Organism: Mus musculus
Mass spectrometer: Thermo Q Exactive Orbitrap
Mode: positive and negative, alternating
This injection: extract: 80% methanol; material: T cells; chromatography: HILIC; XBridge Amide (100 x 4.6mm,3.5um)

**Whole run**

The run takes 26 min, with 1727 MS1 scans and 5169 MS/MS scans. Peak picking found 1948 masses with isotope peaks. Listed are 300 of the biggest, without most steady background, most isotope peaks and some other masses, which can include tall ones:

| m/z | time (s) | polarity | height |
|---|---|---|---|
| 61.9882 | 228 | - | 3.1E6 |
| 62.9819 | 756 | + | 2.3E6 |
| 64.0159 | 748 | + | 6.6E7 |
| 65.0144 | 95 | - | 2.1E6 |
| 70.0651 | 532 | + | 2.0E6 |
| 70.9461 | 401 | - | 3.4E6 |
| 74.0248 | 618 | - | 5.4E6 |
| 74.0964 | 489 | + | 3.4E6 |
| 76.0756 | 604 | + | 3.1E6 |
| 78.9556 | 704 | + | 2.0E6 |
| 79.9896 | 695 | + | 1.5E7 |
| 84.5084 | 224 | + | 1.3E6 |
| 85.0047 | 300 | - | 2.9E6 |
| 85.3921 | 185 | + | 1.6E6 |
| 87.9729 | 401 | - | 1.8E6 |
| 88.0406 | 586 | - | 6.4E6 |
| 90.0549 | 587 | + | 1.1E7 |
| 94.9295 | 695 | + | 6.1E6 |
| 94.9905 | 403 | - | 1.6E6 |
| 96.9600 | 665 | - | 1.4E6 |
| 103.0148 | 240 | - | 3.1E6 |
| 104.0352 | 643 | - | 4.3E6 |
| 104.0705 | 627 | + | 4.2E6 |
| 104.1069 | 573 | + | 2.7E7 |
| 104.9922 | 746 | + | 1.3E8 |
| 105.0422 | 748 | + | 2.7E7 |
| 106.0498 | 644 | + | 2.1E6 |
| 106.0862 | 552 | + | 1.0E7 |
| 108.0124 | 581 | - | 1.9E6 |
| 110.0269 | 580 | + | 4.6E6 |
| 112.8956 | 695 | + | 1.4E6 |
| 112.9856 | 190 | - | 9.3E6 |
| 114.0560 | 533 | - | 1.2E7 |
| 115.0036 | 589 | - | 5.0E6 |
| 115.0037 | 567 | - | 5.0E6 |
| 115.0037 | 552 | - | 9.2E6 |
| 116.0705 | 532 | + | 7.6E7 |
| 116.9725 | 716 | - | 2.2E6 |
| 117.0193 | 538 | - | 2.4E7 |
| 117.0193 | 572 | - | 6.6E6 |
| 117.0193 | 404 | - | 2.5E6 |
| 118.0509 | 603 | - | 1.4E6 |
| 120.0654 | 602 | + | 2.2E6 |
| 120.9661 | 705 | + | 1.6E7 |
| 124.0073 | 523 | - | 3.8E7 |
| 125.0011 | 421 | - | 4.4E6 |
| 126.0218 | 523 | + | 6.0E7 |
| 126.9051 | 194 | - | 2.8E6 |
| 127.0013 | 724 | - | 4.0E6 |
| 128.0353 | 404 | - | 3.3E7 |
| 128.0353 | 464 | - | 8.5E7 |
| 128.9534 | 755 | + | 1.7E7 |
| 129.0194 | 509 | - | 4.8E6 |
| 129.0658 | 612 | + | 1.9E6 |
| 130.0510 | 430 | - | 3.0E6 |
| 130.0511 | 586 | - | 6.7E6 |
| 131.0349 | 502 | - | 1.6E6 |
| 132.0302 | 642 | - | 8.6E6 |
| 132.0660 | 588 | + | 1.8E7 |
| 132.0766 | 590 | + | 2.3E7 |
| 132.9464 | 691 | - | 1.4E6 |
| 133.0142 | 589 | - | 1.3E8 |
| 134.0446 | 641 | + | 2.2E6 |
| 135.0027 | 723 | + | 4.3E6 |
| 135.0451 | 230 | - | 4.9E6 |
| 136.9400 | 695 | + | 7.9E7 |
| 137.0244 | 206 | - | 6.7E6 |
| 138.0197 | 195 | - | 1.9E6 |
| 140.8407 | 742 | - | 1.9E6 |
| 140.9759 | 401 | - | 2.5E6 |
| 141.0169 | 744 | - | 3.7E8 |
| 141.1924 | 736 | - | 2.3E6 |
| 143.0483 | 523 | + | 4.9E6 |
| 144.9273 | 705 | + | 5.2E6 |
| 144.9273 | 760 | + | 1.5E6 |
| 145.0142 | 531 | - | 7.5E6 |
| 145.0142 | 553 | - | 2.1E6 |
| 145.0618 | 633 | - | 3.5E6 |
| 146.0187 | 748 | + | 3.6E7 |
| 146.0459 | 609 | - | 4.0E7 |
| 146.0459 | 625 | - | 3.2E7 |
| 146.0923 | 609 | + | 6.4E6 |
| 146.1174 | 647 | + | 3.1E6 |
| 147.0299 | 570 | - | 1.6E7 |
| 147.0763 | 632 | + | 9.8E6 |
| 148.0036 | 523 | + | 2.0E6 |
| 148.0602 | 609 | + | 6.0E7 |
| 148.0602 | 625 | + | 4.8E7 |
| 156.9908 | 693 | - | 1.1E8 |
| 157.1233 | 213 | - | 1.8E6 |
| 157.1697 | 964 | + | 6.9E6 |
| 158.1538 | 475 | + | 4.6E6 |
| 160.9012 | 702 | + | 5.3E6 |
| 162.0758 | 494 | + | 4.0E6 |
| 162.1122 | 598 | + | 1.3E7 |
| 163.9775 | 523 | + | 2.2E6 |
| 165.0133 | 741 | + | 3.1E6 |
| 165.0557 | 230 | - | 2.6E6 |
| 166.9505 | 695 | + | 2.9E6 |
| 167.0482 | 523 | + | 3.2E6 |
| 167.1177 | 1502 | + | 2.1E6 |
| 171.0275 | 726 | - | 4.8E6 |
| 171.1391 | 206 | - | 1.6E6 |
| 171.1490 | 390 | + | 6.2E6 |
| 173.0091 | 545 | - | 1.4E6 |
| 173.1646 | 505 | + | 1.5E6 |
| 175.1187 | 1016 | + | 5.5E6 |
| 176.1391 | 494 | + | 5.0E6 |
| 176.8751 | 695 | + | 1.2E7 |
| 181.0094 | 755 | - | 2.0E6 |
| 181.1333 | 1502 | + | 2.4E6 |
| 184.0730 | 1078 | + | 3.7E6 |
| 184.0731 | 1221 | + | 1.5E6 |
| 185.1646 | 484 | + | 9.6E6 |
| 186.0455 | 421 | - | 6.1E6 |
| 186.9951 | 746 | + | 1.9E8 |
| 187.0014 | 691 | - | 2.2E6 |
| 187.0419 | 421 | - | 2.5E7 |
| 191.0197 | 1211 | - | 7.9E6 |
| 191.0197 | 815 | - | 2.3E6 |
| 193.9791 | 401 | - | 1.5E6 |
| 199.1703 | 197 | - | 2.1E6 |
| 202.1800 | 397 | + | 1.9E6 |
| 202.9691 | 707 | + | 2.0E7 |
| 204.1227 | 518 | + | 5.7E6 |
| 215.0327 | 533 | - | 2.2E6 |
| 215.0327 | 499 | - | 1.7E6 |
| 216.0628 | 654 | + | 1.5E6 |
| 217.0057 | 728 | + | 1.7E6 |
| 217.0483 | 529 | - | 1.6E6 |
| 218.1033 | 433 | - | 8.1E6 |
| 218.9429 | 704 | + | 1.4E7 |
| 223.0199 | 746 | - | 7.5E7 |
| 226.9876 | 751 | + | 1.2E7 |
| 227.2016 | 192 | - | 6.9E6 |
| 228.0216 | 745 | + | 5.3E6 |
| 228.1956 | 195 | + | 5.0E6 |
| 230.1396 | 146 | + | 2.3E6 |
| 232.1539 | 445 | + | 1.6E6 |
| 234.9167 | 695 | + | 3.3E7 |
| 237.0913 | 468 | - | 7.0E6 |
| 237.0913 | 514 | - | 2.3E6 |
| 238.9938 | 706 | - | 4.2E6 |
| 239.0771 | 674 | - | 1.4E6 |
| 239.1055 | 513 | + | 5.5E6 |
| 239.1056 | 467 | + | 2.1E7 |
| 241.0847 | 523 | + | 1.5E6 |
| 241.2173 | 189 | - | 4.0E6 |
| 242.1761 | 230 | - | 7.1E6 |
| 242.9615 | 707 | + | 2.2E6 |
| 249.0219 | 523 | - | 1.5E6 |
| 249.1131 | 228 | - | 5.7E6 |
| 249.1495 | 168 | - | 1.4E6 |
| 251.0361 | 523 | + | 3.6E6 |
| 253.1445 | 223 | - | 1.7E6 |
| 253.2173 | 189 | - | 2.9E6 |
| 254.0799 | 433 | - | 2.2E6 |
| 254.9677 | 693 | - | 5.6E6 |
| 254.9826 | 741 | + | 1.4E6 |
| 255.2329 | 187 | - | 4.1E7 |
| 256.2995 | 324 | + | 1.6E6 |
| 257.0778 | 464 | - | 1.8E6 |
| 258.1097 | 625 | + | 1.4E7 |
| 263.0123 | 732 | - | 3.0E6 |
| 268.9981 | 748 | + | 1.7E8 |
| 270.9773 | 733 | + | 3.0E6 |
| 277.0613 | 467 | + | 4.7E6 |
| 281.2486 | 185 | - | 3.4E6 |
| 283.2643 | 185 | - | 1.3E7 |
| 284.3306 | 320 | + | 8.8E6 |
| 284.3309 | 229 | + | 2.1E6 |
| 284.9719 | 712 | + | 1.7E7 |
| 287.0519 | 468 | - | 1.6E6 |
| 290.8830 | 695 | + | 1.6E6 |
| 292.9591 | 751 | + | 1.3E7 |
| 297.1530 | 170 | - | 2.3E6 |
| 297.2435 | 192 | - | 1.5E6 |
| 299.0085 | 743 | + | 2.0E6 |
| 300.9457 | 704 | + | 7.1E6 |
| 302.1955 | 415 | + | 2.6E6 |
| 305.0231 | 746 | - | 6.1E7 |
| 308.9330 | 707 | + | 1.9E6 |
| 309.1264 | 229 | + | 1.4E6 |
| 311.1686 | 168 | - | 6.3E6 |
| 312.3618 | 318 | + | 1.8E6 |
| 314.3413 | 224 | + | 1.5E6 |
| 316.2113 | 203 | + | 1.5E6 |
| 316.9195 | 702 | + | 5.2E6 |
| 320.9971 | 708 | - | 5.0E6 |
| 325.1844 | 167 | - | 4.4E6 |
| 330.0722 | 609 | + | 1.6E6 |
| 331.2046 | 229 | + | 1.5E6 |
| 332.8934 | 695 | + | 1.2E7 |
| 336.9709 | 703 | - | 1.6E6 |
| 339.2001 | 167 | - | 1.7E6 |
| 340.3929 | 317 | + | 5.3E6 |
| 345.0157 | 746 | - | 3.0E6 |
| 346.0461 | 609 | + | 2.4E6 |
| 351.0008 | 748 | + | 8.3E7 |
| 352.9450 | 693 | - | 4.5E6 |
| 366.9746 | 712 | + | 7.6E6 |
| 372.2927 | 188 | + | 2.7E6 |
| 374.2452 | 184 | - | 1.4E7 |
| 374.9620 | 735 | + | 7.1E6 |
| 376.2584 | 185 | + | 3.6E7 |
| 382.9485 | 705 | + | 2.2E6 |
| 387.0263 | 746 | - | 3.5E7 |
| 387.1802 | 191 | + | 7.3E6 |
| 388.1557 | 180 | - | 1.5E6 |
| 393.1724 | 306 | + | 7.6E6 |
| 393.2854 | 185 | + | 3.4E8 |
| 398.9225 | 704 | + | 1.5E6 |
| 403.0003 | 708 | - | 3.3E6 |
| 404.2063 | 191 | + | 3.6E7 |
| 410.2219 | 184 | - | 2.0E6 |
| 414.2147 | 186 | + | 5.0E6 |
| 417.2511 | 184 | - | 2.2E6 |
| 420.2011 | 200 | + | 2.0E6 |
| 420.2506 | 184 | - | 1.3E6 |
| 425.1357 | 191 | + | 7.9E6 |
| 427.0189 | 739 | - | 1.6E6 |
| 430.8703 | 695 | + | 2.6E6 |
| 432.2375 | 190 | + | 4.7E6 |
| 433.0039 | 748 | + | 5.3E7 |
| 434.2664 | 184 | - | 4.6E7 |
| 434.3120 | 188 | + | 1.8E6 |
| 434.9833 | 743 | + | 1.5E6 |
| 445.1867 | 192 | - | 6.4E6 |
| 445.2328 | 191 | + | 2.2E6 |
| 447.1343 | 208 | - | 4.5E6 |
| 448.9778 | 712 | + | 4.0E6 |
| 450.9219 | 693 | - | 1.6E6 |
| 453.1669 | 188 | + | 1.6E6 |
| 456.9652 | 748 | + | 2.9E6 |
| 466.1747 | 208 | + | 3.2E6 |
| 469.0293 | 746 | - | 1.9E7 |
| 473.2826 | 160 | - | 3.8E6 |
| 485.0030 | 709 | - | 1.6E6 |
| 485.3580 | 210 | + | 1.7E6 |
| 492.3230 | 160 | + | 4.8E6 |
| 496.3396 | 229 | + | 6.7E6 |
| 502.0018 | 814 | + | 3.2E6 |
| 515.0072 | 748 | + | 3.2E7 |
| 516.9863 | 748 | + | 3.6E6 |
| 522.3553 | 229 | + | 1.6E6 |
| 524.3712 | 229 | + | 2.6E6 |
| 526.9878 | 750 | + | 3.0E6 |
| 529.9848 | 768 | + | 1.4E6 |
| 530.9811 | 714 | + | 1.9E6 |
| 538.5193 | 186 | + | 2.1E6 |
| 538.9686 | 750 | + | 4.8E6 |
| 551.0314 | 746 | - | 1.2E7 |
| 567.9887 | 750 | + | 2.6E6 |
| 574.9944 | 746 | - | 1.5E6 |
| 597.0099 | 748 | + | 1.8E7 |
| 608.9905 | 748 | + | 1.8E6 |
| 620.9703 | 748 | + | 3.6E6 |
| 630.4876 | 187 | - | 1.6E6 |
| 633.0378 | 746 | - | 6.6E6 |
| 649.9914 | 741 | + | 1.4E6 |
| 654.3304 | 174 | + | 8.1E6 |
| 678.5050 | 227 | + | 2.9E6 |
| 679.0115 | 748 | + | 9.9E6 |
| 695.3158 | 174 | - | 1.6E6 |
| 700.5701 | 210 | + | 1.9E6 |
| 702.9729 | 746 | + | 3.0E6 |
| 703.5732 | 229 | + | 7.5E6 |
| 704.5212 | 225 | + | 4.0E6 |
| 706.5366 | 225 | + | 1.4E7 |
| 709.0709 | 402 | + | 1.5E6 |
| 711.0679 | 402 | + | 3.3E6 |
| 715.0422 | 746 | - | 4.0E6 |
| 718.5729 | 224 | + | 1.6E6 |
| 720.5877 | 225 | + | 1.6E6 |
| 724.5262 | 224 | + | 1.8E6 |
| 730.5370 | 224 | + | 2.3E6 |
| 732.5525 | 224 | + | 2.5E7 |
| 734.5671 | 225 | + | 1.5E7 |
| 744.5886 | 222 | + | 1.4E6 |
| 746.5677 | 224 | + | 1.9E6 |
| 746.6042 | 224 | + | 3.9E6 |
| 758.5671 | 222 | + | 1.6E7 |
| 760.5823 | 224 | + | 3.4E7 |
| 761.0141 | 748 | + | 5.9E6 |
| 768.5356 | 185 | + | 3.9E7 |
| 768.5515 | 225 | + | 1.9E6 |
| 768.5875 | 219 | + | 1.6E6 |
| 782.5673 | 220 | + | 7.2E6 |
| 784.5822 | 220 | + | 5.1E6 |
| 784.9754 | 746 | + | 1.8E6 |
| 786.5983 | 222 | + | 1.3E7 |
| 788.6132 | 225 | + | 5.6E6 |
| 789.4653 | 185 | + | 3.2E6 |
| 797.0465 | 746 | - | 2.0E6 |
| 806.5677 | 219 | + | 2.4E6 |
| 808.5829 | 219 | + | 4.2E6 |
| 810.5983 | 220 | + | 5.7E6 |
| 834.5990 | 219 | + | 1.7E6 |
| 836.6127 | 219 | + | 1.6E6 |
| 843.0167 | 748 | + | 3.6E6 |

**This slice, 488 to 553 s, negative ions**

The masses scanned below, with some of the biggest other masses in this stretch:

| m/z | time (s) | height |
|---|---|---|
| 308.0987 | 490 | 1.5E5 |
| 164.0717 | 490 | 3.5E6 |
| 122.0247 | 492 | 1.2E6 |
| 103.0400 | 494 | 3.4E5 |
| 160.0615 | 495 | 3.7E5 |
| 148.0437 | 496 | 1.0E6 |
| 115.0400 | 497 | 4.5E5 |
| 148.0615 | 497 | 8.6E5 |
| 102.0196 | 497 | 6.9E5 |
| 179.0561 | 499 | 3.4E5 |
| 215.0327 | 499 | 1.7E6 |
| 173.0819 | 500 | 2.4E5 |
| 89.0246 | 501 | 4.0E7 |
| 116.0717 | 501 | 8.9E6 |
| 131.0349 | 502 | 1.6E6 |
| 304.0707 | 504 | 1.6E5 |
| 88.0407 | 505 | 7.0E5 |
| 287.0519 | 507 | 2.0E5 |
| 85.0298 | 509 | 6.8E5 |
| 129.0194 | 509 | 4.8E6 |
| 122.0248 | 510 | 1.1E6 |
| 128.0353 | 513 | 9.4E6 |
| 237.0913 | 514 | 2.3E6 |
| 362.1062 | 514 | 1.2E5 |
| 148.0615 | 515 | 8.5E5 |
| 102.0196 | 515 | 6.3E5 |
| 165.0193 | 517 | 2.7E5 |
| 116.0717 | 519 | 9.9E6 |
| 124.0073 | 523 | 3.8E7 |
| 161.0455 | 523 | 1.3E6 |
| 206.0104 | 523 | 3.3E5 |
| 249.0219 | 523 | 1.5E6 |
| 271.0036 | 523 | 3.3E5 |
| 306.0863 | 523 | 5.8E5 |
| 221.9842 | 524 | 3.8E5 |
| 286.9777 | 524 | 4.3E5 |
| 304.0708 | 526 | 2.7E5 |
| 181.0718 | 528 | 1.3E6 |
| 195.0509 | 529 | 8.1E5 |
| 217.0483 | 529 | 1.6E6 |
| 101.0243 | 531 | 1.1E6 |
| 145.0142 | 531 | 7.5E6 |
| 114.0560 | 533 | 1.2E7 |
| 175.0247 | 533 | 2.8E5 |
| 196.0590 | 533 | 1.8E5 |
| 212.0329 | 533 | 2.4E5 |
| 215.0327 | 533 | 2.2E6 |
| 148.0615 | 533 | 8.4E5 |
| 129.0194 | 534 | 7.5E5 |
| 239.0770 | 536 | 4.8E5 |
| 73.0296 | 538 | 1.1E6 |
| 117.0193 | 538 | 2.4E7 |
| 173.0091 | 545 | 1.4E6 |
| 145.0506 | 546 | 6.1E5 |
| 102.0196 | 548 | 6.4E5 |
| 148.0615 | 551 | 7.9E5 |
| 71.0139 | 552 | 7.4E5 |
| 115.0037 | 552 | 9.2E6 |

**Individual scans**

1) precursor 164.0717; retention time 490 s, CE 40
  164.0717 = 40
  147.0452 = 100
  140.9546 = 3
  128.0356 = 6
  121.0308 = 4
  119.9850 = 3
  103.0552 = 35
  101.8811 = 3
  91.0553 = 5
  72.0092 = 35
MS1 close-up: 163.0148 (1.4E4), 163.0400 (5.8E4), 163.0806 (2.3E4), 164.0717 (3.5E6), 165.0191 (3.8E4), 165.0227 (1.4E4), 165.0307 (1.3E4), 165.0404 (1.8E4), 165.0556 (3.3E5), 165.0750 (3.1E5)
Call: Assigned ions: 147.0452 C9H7O2-, 72.0092 C2H2NO2-. Likely Phenylalanine, NC(Cc1ccccc1)C(=O)O (C9H11NO2, [M-H]-). Class: Carboxylic acids and derivatives.
Ranked candidates for C9H11NO2 [M-H]-: Phenylalanine, NC(Cc1ccccc1)C(=O)O 0.73; other 0.27

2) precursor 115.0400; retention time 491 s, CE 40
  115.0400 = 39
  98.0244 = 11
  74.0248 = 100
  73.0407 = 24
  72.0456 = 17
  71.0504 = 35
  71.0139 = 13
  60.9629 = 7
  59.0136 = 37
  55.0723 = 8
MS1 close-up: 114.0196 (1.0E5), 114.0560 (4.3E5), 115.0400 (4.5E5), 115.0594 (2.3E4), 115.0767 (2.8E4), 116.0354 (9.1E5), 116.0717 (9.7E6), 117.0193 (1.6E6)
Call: Fragment formulas: 71.0504 C4H7O-, 71.0139 C3H3O2-, 59.0136 C2H3O2-. Likely formula C5H8O3 ([M-H]-, ion C5H7O3-).

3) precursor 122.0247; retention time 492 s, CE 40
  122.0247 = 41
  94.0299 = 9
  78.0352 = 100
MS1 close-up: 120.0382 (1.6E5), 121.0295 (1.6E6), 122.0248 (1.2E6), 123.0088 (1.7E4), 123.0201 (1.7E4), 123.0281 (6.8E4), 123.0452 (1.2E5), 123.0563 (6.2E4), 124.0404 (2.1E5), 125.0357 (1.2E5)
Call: Fragment formulas: 94.0299 C5H4NO-, 78.0352 C5H4N-. Likely formula C6H5NO2 ([M-H]-, ion C6H4NO2-).
Ranked candidates for C6H5NO2 [M-H]-: nicotinic acid, O=C(O)c1cccnc1 0.18; Isonicotinic acid, O=C(O)c1ccncc1 0.06; 3,4-didehydro-1,2-dihydropyridine-6-carboxylic acid, O=C(O)C1=CC#CCN1 0.04; other 0.72

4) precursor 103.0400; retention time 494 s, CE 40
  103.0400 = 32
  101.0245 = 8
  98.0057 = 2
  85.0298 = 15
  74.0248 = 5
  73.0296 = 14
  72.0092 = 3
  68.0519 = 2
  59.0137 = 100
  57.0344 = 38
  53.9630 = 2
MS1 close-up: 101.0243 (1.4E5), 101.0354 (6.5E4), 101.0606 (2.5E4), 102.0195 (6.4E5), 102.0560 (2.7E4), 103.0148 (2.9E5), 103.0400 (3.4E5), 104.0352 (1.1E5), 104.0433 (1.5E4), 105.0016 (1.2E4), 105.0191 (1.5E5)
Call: Peaks explained: 85.0298 C4H5O2-, 73.0296 C3H5O2-, 59.0137 C2H3O2-, 57.0344 C3H5O-. The ion is C4H7O3-.

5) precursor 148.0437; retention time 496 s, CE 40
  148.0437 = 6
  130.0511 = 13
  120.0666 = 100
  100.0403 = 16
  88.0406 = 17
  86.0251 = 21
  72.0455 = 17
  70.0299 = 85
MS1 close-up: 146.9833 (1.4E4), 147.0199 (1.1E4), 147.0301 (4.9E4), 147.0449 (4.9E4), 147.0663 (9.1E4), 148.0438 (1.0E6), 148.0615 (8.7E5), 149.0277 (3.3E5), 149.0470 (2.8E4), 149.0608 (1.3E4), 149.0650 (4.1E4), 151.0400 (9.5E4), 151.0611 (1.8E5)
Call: Assigned ions: 100.0403 C4H6NO2-, 88.0406 C3H6NO2-, 86.0251 C3H4NO2-, 72.0455 C3H6NO-, 70.0299 C3H4NO-. The ion is C5H10NO2S-. Class: Carboxylic acids and derivatives.

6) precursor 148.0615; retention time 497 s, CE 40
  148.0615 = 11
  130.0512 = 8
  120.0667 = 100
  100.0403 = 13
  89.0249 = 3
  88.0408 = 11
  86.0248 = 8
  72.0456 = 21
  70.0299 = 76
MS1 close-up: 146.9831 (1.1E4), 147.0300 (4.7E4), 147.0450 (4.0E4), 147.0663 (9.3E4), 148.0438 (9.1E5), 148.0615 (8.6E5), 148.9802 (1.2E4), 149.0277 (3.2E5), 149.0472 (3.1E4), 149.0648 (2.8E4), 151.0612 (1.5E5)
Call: The ion is C5H10NO4-.

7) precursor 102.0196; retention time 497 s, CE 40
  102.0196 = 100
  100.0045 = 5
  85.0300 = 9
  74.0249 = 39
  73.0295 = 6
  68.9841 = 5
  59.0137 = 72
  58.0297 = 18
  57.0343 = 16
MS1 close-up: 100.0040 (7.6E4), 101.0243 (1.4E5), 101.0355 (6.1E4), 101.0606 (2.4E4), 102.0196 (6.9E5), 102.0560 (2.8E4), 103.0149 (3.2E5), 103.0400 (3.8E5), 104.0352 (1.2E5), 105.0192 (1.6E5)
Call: Fragments: 74.0249 C2H4NO2-, 59.0137 C2H3O2-, 58.0297 C2H4NO-. Likely formula C3H5NO3 ([M-H]-, ion C3H4NO3-).
Ranked candidates for C3H5NO3 [M-H]-: N-formyl-N-hydroxyacetamide, CC(=O)N(O)C=O 0.15; N-formylglycine, O=CNCC(=O)O 0.09; 3-hydroxy-2-oxopropanamide, NC(=O)C(=O)CO (in silico) 0.03; other 0.73

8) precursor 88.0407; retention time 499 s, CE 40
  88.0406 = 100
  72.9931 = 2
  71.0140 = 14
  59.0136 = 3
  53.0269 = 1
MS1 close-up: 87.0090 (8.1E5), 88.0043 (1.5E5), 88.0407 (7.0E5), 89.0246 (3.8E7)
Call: Fragments: 71.0140 C3H3O2-, 59.0136 C2H3O2-. Likely formula C3H7NO2 ([M-H]-, ion C3H6NO2-).
Ranked candidates for C3H7NO2 [M-H]-: Alanine, CC(N)C(=O)O 0.21; beta-Alanine, NCCC(=O)O 0.07; other 0.72

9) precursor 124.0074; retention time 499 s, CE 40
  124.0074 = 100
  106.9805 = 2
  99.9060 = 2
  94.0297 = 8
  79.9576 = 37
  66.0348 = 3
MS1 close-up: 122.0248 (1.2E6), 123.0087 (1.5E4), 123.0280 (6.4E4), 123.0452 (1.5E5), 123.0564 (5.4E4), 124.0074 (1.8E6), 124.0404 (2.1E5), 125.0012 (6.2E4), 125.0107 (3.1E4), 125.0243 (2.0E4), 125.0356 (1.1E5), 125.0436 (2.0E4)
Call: [M-H]- of C2H7NO3S; best candidate, uncertain: Taurine, NCCS(=O)(=O)O. Class: Organic sulfonic acids and derivatives.
Ranked candidates for C2H7NO3S [M-H]-: Taurine, NCCS(=O)(=O)O 0.63; other 0.37

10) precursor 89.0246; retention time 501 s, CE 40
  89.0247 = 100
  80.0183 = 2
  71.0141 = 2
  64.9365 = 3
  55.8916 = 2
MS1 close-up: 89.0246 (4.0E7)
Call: Tentative composition C3H5O3-.

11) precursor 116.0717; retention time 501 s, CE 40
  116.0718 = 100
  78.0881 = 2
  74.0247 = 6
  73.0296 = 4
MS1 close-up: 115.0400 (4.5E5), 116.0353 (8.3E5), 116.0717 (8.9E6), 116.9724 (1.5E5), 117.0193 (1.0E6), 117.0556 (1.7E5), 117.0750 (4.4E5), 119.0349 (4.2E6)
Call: Peaks explained: 74.0247 C2H4NO2-, 73.0296 C3H5O2-. The ion is C5H10NO2-.

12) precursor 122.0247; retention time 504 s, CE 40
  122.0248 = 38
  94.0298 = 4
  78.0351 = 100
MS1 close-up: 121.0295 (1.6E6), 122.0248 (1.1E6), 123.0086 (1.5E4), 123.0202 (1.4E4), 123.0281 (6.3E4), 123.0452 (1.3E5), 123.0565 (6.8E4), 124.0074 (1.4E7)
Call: Likely formula C6H5NO2 ([M-H]-, ion C6H4NO2-). Class: Pyridines and derivatives.
Ranked candidates for C6H5NO2 [M-H]-: nicotinic acid, O=C(O)c1cccnc1 0.18; Isonicotinic acid, O=C(O)c1ccncc1 0.10; other 0.72

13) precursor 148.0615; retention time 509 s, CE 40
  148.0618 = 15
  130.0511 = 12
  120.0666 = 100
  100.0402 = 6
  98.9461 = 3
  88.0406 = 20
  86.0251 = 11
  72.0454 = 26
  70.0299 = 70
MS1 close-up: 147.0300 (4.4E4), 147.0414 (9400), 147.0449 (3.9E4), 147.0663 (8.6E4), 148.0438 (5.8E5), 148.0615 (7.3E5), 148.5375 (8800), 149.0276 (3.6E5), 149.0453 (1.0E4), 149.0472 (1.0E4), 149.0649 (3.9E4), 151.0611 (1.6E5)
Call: Fragments: 120.0666 C4H10NO3-, 70.0299 C3H4NO-. The ion is C5H10NO4-.

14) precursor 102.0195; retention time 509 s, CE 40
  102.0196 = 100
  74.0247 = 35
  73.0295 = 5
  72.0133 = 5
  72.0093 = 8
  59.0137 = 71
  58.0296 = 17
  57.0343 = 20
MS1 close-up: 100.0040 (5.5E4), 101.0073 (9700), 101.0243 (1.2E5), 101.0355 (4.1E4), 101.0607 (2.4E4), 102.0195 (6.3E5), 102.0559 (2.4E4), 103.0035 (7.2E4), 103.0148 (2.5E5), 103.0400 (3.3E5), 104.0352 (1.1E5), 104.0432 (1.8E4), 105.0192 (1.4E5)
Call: Likely formula C3H5NO3 ([M-H]-, ion C3H4NO3-).
Ranked candidates for C3H5NO3 [M-H]-: N-formyl-N-hydroxyacetamide, CC(=O)N(O)C=O 0.15; N-formylglycine, O=CNCC(=O)O 0.09; 3-hydroxy-2-oxopropanamide, NC(=O)C(=O)CO (in silico) 0.03; other 0.73

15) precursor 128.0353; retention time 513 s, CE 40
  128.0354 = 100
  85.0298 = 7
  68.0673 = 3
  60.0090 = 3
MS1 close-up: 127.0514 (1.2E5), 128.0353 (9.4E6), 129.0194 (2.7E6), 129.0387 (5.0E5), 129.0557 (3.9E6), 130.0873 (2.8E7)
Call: Fragment formulas: 85.0298 C4H5O2-, 60.0090 CH2NO2-. The ion is C5H6NO3-.

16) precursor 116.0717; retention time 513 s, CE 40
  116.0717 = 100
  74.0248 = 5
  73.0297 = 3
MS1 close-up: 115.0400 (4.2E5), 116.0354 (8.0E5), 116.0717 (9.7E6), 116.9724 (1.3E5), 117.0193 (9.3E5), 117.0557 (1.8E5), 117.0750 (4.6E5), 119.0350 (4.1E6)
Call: The ion is C5H10NO2-. Class: Carboxylic acids and derivatives.

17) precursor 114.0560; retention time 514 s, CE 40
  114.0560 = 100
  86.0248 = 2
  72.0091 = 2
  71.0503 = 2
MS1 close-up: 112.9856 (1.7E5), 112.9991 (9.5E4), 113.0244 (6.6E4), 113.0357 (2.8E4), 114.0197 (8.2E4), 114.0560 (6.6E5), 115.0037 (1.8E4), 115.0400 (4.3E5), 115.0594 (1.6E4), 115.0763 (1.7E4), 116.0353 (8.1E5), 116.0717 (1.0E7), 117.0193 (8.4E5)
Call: Peaks explained: 86.0248 C3H4NO2-, 71.0503 C4H7O-. Likely formula C5H9NO2 ([M-H]-, ion C5H8NO2-).
Ranked candidates for C5H9NO2 [M-H]-: Proline, O=C(O)C1CCCN1 0.28; 2-hydroxypent-4-enamide, C=CCC(O)C(N)=O 0.05; other 0.67

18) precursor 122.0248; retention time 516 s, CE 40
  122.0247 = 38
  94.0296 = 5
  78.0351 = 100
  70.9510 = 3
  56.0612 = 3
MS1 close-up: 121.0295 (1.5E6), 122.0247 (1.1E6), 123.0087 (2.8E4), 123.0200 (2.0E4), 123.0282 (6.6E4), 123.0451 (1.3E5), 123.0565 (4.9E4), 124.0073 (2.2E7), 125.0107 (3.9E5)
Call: Fragments: 94.0296 C5H4NO-, 78.0351 C5H4N-. Likely formula C6H5NO2 ([M-H]-, ion C6H4NO2-).

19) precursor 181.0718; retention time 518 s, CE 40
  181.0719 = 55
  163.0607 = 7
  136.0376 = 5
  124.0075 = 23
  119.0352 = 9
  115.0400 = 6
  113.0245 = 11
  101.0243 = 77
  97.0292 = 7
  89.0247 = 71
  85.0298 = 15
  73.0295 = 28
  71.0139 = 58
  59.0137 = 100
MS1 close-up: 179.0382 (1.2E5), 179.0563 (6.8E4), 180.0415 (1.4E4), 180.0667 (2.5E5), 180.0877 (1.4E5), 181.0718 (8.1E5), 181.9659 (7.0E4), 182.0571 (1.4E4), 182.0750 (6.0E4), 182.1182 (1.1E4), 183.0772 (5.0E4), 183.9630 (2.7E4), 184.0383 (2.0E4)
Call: Fragment formulas: 101.0243 C4H5O3-, 89.0247 C3H5O3-, 59.0137 C2H3O2-. [M-H]- of C6H14O6. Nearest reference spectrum Mannitol, OCC(O)C(O)C(O)C(O)CO; the fit is partial, so an isomer is as likely. Stereochemistry is not determined. Belongs to Organooxygen compounds.

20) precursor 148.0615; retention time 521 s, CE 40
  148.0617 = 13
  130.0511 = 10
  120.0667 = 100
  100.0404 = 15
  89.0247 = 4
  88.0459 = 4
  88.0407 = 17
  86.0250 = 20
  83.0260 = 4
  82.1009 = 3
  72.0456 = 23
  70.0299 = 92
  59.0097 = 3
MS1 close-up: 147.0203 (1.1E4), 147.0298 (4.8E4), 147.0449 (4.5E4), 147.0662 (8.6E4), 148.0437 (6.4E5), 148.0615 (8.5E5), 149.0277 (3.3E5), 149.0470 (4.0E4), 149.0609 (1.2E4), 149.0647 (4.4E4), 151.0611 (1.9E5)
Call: Assigned ions: 120.0667 C4H10NO3-, 72.0456 C3H6NO-, 70.0299 C3H4NO-. The ion is C5H10NO4-.

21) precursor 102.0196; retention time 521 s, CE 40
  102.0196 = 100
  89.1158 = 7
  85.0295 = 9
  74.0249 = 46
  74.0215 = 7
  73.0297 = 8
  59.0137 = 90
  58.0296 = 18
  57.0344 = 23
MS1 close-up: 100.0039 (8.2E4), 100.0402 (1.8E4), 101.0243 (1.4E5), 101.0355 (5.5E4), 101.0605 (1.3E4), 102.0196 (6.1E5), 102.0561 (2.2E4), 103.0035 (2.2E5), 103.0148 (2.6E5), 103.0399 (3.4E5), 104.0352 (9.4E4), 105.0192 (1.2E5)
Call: Peaks explained: 74.0249 C2H4NO2-, 59.0137 C2H3O2-, 58.0296 C2H4NO-. [M-H]- of C3H5NO3; best candidate, uncertain: N-formylglycine, O=CNCC(=O)O. Class: Carboxylic acids and derivatives.
Ranked candidates for C3H5NO3 [M-H]-: N-formylglycine, O=CNCC(=O)O 0.66; other 0.34

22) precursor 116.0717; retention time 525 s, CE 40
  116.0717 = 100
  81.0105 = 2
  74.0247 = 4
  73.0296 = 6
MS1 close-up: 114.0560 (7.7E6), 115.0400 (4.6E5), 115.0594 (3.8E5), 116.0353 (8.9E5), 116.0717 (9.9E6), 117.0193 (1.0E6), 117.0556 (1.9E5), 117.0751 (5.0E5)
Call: Assigned product ions: 74.0247 C2H4NO2-, 73.0296 C3H5O2-. The ion is C5H10NO2-.

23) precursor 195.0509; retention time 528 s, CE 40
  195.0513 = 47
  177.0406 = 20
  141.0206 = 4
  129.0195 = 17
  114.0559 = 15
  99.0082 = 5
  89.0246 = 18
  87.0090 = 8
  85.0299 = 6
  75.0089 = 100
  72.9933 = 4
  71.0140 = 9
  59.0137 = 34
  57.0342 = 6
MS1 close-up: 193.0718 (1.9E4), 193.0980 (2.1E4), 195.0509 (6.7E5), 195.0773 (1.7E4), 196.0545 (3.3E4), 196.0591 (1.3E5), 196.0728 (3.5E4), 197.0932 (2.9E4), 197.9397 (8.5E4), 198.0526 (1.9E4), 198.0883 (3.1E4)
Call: Peaks explained: 177.0406 C6H9O6-, 75.0089 C2H3O3-, 59.0137 C2H3O2-. Formula C6H12O7, ion [M-H]-. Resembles Gluconic acid (O=C(O)C(O)C(O)C(O)C(O)CO) but not peak for peak; possibly an isomer. Belongs to Organic oxygen compounds / Organooxygen compounds.

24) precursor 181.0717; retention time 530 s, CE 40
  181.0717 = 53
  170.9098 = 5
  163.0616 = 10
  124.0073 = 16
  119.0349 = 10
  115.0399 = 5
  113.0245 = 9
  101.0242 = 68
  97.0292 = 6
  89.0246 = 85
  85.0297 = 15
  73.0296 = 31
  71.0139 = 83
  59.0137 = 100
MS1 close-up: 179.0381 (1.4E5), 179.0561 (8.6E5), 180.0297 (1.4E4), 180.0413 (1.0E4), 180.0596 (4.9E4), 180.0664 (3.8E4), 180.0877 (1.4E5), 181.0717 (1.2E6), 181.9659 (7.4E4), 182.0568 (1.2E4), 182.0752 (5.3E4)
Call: C6H14O6, [M-H]-: Mannitol or an isomer (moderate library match). OCC(O)C(O)C(O)C(O)CO

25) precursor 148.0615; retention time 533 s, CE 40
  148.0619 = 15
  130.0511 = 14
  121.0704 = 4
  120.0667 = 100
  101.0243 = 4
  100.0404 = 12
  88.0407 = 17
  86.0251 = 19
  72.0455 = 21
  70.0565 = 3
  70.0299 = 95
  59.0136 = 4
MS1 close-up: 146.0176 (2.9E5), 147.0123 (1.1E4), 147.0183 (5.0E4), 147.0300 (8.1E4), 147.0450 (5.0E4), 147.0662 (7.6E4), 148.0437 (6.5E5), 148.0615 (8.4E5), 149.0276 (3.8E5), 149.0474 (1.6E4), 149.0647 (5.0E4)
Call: Assigned ions: 120.0667 C4H10NO3-, 86.0251 C3H4NO2-, 72.0455 C3H6NO-, 70.0299 C3H4NO-. The ion is C5H10NO4-.

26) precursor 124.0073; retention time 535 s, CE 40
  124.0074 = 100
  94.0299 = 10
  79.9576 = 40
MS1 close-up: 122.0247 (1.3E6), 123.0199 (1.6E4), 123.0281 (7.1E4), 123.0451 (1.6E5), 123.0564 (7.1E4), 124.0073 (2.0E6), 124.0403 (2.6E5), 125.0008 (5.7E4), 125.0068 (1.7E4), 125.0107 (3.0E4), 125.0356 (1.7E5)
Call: [M-H]- of C2H7NO3S: Taurine, NCCS(=O)(=O)O. Class: Organic sulfonic acids and derivatives.
Ranked candidates for C2H7NO3S [M-H]-: Taurine, NCCS(=O)(=O)O 0.93; dimethylsulfamic acid, CN(C)S(=O)(=O)O 0.04; other 0.03

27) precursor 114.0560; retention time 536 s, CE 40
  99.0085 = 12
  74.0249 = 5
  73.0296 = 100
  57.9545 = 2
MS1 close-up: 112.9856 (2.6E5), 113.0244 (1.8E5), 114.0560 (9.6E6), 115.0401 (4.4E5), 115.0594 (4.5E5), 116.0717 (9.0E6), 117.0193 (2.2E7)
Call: Peaks explained: 74.0249 C2H4NO2-, 73.0296 C3H5O2-. The ion is C5H8NO2-.

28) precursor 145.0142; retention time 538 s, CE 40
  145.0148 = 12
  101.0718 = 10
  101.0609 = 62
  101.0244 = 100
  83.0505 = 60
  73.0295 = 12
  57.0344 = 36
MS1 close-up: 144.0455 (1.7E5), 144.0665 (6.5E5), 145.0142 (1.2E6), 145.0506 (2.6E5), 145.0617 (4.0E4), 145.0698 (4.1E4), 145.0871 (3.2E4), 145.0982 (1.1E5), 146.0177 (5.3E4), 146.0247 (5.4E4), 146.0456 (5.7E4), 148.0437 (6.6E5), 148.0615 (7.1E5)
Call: The ion is C5H5O5-.

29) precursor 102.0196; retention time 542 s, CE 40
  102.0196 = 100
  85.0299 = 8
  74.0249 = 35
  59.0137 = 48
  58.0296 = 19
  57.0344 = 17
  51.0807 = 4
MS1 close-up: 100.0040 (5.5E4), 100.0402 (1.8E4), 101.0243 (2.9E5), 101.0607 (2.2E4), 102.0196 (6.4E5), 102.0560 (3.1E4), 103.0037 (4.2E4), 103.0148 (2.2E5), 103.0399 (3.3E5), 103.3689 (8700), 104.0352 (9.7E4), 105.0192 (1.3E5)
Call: Peaks explained: 74.0249 C2H4NO2-, 59.0137 C2H3O2-, 58.0296 C2H4NO-. Likely formula C3H5NO3 ([M-H]-, ion C3H4NO3-).
Ranked candidates for C3H5NO3 [M-H]-: N-formyl-N-hydroxyacetamide, CC(=O)N(O)C=O 0.15; N-formylglycine, O=CNCC(=O)O 0.09; 3-hydroxy-2-oxopropanamide, NC(=O)C(=O)CO (in silico) 0.03; other 0.73

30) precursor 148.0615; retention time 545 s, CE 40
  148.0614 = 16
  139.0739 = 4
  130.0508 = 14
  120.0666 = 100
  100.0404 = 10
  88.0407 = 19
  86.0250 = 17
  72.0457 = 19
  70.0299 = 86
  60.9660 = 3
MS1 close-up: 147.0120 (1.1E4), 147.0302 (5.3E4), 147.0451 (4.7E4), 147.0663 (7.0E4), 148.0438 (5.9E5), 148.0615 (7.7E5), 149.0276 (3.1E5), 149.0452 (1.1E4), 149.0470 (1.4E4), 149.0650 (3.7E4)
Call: Peaks explained: 130.0508 C5H8NO3-, 120.0666 C4H10NO3-, 88.0407 C3H6NO2-, 86.0250 C3H4NO2-, 72.0457 C3H6NO-, 70.0299 C3H4NO-. The ion is C5H10NO4-.

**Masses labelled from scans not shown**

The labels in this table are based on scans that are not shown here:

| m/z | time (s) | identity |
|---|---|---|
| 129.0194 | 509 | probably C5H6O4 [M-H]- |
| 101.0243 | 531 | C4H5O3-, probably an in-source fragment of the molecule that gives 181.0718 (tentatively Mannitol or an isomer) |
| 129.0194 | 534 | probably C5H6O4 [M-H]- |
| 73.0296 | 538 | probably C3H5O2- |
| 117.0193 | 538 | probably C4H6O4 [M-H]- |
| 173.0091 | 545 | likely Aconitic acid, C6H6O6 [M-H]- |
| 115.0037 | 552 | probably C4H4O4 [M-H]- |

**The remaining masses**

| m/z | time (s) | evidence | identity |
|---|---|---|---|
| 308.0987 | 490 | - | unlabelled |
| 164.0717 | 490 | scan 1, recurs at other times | likely Phenylalanine, C9H11NO2 [M-H]- (perhaps background, or a peak's tail) |
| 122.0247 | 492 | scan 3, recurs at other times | probably C6H5NO2 [M-H]- (perhaps background, or a peak's tail) |
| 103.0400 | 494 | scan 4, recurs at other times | C4H7O3- (perhaps background, or a peak's tail) |
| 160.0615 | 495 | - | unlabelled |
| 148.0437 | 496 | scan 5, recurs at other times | C5H10NO2S- (perhaps background, or a peak's tail) |
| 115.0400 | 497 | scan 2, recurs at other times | probably C5H8O3 [M-H]- (perhaps background, or a peak's tail) |
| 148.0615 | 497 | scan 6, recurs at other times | C5H10NO4- (perhaps background, or a peak's tail) |
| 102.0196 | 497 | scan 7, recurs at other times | probably C3H5NO3 [M-H]- (perhaps background, or a peak's tail) |
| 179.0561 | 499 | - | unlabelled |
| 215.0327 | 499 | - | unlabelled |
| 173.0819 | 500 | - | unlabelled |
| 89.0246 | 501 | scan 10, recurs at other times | tentatively C3H5O3- (perhaps background, or a peak's tail) |
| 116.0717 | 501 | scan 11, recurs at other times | C5H10NO2- (perhaps background, or a peak's tail) |
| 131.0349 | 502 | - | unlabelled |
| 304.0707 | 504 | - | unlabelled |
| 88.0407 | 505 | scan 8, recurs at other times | probably C3H7NO2 [M-H]- (perhaps background, or a peak's tail) |
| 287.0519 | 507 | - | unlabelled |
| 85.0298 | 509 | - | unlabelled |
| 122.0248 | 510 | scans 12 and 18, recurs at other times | probably C6H5NO2 [M-H]- (perhaps background, or a peak's tail) |
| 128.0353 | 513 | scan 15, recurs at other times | C5H6NO3- (perhaps background, or a peak's tail) |
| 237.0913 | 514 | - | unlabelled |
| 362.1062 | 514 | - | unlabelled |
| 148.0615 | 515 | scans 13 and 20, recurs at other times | C5H10NO4- (perhaps background, or a peak's tail) |
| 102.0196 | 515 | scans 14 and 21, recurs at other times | tentatively N-formylglycine, C3H5NO3 [M-H]- (perhaps background, or a peak's tail) |
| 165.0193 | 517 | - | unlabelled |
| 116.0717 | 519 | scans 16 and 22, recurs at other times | C5H10NO2- (perhaps background, or a peak's tail) |
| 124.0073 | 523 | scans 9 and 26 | Taurine, C2H7NO3S [M-H]- |
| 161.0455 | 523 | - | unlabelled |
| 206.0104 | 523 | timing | probably [M-H+CH3COONa]- of the molecule that gives 124.0073 (Taurine) |
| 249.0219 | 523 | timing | probably [2M-H]- of the molecule that gives 124.0073 (Taurine) |
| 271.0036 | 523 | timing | probably [2M+Na-2H]- of the molecule that gives 124.0073 (Taurine) |
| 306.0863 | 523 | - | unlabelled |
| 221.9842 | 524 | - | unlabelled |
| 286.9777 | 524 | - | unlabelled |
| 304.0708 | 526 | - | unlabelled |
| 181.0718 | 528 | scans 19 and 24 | tentatively Mannitol or an isomer, C6H14O6 [M-H]- |
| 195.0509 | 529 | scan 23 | tentatively Gluconic acid or an isomer, C6H12O7 [M-H]- |
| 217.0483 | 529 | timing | probably [M+Cl]- of the molecule that gives 181.0718 (tentatively Mannitol or an isomer) |
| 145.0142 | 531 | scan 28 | C5H5O5- |
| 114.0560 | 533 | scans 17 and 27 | probably C5H9NO2 [M-H]- |
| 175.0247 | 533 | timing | probably [M+HCOO]- of the molecule that gives 129.0194 (C5H6O4) |
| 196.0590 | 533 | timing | probably [M-H+CH3COONa]- of the molecule that gives 114.0560 (C5H9NO2) |
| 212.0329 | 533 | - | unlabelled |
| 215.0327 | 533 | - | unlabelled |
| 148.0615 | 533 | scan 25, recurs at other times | C5H10NO4- (perhaps background, or a peak's tail) |
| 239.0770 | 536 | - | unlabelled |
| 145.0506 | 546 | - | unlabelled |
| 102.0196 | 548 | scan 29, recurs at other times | probably C3H5NO3 [M-H]- (perhaps background, or a peak's tail) |
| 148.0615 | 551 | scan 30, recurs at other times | C5H10NO4- (perhaps background, or a peak's tail) |
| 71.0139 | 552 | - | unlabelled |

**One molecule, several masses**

- At 523 s, 4 masses probably come from one molecule, Taurine (C2H7NO3S): 124.0073 [M-H]-, 206.0104 [M-H+CH3COONa]-, 249.0219 [2M-H]- and 271.0036 [2M+Na-2H]-.
- At 528 s, 3 masses probably come from one molecule, tentatively Mannitol or an isomer (C6H14O6): 181.0718 [M-H]-, 217.0483 [M+Cl]- and 101.0243 fragment.
- At 533 s, 2 masses probably come from one molecule, C5H9NO2: 114.0560 [M-H]- and 196.0590 [M-H+CH3COONa]-.
- At 534 s, 2 masses probably come from one molecule, C5H6O4: 129.0194 [M-H]- and 175.0247 [M+HCOO]-.